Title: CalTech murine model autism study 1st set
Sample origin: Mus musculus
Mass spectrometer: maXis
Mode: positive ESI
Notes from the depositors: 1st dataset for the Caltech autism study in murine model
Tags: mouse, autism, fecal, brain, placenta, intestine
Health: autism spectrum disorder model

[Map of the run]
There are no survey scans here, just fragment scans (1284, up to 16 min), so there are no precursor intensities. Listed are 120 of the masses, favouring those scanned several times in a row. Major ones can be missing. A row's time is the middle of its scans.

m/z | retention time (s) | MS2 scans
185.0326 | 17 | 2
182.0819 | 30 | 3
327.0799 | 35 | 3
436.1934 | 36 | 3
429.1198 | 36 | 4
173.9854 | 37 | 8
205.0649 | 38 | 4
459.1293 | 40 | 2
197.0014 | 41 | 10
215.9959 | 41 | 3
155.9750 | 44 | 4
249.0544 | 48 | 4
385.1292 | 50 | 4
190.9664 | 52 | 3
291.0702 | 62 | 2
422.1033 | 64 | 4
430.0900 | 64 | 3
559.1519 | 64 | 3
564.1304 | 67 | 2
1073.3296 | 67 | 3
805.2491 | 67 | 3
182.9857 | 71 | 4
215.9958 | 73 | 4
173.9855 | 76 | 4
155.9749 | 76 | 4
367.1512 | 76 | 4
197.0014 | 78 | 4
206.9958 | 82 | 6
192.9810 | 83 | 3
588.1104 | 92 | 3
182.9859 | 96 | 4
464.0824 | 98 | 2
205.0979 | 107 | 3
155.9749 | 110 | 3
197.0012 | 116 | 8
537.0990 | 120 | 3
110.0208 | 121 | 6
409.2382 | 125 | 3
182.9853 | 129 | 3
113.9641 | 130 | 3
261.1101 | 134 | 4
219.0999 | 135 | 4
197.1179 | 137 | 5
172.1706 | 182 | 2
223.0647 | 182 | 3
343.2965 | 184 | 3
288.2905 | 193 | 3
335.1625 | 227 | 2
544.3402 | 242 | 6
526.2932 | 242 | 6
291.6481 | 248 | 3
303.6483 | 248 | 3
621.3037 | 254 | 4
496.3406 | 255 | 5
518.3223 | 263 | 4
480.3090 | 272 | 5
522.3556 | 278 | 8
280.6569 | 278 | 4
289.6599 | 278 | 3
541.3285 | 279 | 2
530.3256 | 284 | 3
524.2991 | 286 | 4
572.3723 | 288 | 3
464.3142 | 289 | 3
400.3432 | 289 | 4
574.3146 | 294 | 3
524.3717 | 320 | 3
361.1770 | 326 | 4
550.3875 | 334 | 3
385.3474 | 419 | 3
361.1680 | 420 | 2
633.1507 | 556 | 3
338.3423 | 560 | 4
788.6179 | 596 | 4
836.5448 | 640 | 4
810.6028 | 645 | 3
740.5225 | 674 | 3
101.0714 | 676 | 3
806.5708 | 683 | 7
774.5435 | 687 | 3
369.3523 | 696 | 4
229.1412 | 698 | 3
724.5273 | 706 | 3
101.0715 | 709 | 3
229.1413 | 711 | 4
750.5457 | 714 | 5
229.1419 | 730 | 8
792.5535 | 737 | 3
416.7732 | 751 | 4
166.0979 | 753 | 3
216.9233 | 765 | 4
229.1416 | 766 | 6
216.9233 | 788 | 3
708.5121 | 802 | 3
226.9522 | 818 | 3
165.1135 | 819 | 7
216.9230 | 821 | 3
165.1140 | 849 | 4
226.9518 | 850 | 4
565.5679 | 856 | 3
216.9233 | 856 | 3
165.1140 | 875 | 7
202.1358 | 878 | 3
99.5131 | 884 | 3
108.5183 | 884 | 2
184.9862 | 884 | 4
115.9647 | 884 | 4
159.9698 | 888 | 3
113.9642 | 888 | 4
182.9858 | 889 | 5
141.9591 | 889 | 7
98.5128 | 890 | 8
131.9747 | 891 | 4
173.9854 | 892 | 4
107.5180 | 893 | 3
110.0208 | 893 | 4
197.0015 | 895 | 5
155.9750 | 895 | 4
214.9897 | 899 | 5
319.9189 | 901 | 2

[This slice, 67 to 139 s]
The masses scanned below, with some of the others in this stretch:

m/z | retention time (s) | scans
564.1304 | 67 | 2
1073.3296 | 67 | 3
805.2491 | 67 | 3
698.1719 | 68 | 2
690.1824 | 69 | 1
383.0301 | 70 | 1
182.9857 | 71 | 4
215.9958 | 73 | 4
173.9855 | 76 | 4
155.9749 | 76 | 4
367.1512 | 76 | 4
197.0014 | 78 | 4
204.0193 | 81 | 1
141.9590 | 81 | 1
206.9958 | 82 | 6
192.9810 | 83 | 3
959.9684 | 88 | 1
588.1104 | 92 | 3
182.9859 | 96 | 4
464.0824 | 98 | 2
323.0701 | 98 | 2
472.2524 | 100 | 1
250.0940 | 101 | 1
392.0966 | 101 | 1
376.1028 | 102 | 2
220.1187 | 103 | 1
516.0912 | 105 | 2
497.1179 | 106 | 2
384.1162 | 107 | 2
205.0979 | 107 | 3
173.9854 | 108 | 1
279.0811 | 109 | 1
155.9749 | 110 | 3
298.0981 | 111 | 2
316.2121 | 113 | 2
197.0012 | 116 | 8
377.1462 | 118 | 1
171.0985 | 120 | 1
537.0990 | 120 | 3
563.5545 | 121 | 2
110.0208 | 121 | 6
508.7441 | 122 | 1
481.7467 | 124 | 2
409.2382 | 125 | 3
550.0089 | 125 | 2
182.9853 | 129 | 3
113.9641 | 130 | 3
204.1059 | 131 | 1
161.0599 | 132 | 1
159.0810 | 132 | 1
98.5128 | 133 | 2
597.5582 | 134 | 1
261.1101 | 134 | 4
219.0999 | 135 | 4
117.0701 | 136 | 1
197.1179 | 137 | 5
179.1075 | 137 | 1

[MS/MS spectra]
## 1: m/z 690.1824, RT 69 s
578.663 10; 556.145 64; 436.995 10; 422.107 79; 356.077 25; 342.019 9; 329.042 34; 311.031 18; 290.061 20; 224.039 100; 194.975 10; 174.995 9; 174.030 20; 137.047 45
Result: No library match. Candidate ion formulas, none certain: C35H32NO14+ 0.15; C33H33NNaO14+ 0.08.

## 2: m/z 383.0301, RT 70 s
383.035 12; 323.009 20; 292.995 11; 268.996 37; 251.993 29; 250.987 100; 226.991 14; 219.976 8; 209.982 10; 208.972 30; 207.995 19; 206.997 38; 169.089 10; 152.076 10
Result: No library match. Candidate ion formulas, none certain: C13H11N4O8S+ 0.13. Losses from the precursor: C2H4O2 to 323.009, C5H8O4 to 250.987, C6H8O6 to 206.997.

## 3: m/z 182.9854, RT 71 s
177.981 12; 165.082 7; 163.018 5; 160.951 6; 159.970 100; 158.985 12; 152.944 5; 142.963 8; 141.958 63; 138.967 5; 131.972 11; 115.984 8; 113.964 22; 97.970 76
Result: Reads as inorganic or metal-containing ion.

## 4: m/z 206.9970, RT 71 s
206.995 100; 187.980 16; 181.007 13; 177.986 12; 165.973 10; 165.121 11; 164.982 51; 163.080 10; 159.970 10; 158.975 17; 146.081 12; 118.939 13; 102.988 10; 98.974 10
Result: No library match. Formula: undetermined.

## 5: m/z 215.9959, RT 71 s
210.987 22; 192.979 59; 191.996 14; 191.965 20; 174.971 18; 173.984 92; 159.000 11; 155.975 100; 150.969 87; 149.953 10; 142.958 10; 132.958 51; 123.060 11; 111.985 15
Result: Reads as inorganic or metal-containing ion.

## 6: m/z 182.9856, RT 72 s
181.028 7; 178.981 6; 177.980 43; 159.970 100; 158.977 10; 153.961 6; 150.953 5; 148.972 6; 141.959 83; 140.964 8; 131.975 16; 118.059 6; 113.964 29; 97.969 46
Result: Reads as inorganic or metal-containing ion.

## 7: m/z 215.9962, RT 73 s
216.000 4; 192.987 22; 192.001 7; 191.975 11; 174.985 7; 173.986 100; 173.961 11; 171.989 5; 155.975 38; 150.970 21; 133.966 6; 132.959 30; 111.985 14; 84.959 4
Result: Reads as inorganic or metal-containing ion.

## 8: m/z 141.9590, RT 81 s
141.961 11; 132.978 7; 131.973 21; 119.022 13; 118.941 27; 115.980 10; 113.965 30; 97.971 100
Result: Reads as inorganic or metal-containing ion.

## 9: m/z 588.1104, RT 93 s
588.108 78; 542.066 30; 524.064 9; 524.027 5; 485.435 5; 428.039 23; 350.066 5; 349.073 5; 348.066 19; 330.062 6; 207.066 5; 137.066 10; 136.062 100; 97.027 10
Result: [M+H]+ of C17H27N5O14P2; a weak lead is CCOC1OC(COP(=O)(O)OP(=O)(O)OCC2OC(n3cnc4c(N)ncnc43)C(O)C2O)C(O)C1O or something close to it.
Assigned peaks: 97.027: C5H5O2+; 542.066: C15H22N5O13P2+ loss of C2H6O; 588.108: C17H28N5O14P2+ (precursor)

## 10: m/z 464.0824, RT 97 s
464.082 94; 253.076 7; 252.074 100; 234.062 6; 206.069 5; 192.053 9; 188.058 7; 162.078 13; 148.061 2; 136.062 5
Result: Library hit: 2-[[9-[(2S,3S,4R,5R)-3,4-dihydroxy-5-(phosphonooxymethyl)oxolan-2-yl]purin-6-yl]amino]butanedioic acid; C14H18N5O11P; [M+H]+; O=C(O)CC(Nc1ncnc2c1ncn2C1OC(COP(=O)(O)O)C(O)C1O)C(=O)O. No standard was run, so an isomer is possible.

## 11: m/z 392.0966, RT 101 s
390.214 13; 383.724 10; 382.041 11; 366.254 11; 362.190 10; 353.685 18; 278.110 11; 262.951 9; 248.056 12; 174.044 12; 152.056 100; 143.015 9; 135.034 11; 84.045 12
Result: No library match. Formula: undetermined. Fragments with one fitting formula: 84.045 C4H6NO+.

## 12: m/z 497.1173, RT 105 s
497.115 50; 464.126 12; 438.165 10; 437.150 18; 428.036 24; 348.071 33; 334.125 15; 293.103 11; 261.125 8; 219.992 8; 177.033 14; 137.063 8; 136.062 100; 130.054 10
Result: Best ion formula, uncertain: C18H22N6O9P+. A better scan would help confirm this.
Candidates for C18H21N6O9P [M+H]+, with the chance of each: 2-Amino-3-hydroxy-4-methylbenzoyl-AMP, Cc1ccc(C(=O)OP(=O)(O)OCC2OC(n3cnc4c(N)ncnc43)C(O)C2O)c(N)c1O 24%; Cc1ncc(COP(=O)(O)OC2C(CO)OC(n3cnc4c(N)ncnc43)C2O)c(C=O)c1O 3%; none of these 73%

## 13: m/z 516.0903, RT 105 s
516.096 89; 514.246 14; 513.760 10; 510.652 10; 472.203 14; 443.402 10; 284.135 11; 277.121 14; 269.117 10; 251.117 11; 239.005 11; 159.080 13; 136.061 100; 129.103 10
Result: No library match. Formula: undetermined. Fragments with one fitting formula: 129.103 C6H13N2O+.

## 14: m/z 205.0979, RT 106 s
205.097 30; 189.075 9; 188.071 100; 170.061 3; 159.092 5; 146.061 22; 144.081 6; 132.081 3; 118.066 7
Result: [M+H]+ of Tryptophan (C11H12N2O2); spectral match. NC(Cc1c[nH]c2ccccc12)C(=O)O Alternative with the same formula: O=C(O)CNCc1c[nH]c2ccccc12.
Assigned peaks: 118.066: C8H8N+ loss of C3H5NO2; 132.081: C9H10N+ loss of C2H3NO2; 144.081: C10H10N+ loss of CH3NO2; 146.061: C9H8NO+ loss of C2H5NO; 159.092: C10H11N2+ loss of CH2O2; 188.071: C11H10NO2+ loss of NH3; 205.097: C11H13N2O2+ (precursor)

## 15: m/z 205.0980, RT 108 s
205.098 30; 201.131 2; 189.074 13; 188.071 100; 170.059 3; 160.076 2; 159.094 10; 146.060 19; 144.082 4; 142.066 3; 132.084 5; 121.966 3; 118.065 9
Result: [M+H]+ of Tryptophan (C11H12N2O2); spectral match. NC(Cc1c[nH]c2ccccc12)C(=O)O Could also be O=C(O)CNCc1c[nH]c2ccccc12.
Assigned peaks: 118.065: C8H8N+ loss of C3H5NO2; 146.060: C9H8NO+ loss of C2H5NO; 170.059: C11H8NO+ loss of H2O + NH3; 188.071: C11H10NO2+ loss of NH3; 205.098: C11H13N2O2+ (precursor)

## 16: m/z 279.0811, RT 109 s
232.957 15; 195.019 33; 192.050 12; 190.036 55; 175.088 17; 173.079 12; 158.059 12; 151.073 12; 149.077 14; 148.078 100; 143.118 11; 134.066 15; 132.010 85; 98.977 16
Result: Best ion formula, uncertain: C13H15N2O3S+.

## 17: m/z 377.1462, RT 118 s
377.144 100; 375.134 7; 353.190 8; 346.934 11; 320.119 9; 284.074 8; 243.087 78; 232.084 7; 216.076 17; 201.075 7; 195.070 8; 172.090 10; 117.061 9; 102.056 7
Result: [M+H]+ of C17H20N4O6; best candidate, uncertain: Riboflavin, Cc1cc2nc3c(=O)[nH]c(=O)nc-3n(CC(O)C(O)C(O)CO)c2cc1C.
Assigned peaks: 102.056: C4H8NO2+; 195.070: C4H11N4O5+; 216.076: C11H10N3O2+; 232.084: C15H10N3+; 377.144: C17H21N4O6+ (precursor)
Candidates for C17H20N4O6 [M+H]+, with the chance of each: Riboflavin, Cc1cc2nc3c(=O)[nH]c(=O)nc-3n(CC(O)C(O)C(O)CO)c2cc1C 58%; Cc1ccc2c(nc3c(=O)[nH]c(=O)nc-3n2CC(O)C(O)C(O)CO)c1C 13%; none of these 29%

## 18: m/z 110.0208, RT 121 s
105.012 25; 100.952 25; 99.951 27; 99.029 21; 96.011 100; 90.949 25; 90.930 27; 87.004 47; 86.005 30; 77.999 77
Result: Reads as inorganic or metal-containing ion. A better scan would help confirm this.

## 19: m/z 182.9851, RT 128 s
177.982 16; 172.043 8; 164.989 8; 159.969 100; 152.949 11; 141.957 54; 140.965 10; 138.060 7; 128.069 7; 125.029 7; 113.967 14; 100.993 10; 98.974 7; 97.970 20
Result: Reads as inorganic or metal-containing ion.

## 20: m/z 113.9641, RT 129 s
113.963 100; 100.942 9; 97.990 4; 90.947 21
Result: Reads as iron adduct ion (FeC2H4NO+). A better scan would help confirm this.

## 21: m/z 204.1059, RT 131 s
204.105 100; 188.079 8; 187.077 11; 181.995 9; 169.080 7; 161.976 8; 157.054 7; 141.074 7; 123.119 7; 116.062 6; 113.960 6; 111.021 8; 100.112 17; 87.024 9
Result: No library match. Formula: undetermined. Losses from the precursor: NH3 to 187.077. Fragments with one fitting formula: 100.112 C6H14N+.

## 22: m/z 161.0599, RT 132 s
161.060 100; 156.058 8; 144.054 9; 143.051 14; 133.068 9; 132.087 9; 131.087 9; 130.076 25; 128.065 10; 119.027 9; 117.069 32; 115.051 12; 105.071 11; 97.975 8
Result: C10H9O2+; most likely C10H8O2 as [M+H]+. No structure assigned.

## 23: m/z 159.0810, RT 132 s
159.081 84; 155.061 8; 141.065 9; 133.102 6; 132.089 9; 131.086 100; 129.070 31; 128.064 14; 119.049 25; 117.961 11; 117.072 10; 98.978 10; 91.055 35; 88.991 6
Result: Composition C11H11O+; not identified further. A better scan would help confirm this.
Assigned peaks: 91.055: C7H7+ loss of C4H4O; 119.049: C8H7O+ loss of C3H4; 129.070: C10H9+ loss of CH2O; 131.086: C10H11+ loss of CO; 159.081: C11H11O+ (precursor)

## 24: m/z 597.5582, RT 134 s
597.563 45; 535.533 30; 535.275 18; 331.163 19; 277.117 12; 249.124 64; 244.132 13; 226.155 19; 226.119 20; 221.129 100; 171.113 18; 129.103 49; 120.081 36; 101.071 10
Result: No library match. Candidate ion formulas, none certain: C36H73N2O4+ 0.42. Fragments with one fitting formula: 120.081 C8H10N+, 101.071 C4H9N2O+. Commonly read as 120.081 (phenylalanine immonium), though other structures fit.

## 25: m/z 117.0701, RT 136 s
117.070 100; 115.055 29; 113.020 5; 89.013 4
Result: Composition C9H9+; not identified further.

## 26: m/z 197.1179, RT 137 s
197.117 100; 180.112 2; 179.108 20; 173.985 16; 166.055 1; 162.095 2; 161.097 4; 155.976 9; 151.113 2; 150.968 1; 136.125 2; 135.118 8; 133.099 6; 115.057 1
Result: Composition C11H17O3+; not identified further. A better scan would help confirm this.

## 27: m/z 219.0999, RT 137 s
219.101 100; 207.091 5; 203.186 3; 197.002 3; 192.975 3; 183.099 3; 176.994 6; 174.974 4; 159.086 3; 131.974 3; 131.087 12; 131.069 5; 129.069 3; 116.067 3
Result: Best ion formula, uncertain: C13H15O3+. A better scan would help confirm this.

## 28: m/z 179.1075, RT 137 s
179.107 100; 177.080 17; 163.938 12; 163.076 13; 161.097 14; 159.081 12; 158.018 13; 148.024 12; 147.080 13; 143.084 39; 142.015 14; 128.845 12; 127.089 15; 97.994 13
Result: C11H15O2+; most likely C11H14O2 as [M+H]+. No structure assigned.

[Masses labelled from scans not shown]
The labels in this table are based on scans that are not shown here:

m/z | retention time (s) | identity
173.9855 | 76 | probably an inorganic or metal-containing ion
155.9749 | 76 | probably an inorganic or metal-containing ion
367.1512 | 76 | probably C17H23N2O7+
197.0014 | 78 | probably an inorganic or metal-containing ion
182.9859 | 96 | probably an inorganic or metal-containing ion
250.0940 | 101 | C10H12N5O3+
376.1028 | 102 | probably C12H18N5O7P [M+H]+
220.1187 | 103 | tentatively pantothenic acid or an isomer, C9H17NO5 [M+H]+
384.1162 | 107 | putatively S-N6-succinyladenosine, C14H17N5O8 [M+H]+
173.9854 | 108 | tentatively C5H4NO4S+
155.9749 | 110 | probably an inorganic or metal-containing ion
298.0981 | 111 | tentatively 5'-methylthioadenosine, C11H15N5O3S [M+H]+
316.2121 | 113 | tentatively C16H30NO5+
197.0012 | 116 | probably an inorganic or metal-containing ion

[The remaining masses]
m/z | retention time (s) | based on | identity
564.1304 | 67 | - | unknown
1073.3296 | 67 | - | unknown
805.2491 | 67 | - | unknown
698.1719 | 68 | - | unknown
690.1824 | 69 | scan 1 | unknown
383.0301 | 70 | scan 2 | unknown
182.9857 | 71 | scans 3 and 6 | probably an inorganic or metal-containing ion
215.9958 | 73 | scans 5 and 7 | probably an inorganic or metal-containing ion
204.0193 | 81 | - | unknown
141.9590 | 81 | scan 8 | probably an inorganic or metal-containing ion
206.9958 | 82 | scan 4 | unknown
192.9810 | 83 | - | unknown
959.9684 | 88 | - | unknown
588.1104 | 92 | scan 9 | tentatively CCOC1OC(COP(=O)(O)OP(=O)(O)OCC2OC(n3cnc4c(N)ncnc43)C(O)C2O)C(O)C1O or an isomer, C17H27N5O14P2 [M+H]+
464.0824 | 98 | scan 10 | putatively 2-[[9-[(2S,3S,4R,5R)-3,4-dihydroxy-5-(phosphonooxymethyl)oxolan-2-yl]purin-6-yl]amino]butanedioic acid, C14H18N5O11P [M+H]+
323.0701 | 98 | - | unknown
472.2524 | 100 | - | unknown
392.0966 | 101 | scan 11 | unknown
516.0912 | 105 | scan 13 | unknown
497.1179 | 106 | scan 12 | tentatively C18H22N6O9P+
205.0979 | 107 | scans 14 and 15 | putatively Tryptophan or an isomer, C11H12N2O2 [M+H]+
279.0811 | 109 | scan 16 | tentatively C13H15N2O3S+
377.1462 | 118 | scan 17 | tentatively Riboflavin, C17H20N4O6 [M+H]+
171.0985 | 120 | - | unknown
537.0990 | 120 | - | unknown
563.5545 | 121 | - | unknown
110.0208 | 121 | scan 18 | probably an inorganic or metal-containing ion
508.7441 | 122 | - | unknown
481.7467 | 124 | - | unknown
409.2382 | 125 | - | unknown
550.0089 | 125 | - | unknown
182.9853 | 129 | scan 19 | probably an inorganic or metal-containing ion
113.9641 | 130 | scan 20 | probably an iron adduct ion
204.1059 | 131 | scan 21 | unknown
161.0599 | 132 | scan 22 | probably C10H8O2 [M+H]+
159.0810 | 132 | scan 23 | probably C11H11O+
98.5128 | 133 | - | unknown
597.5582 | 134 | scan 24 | unknown
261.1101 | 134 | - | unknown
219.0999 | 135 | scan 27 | tentatively C13H15O3+
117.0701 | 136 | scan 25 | probably C9H9+
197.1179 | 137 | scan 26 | probably C11H17O3+
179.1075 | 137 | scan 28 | probably C11H14O2 [M+H]+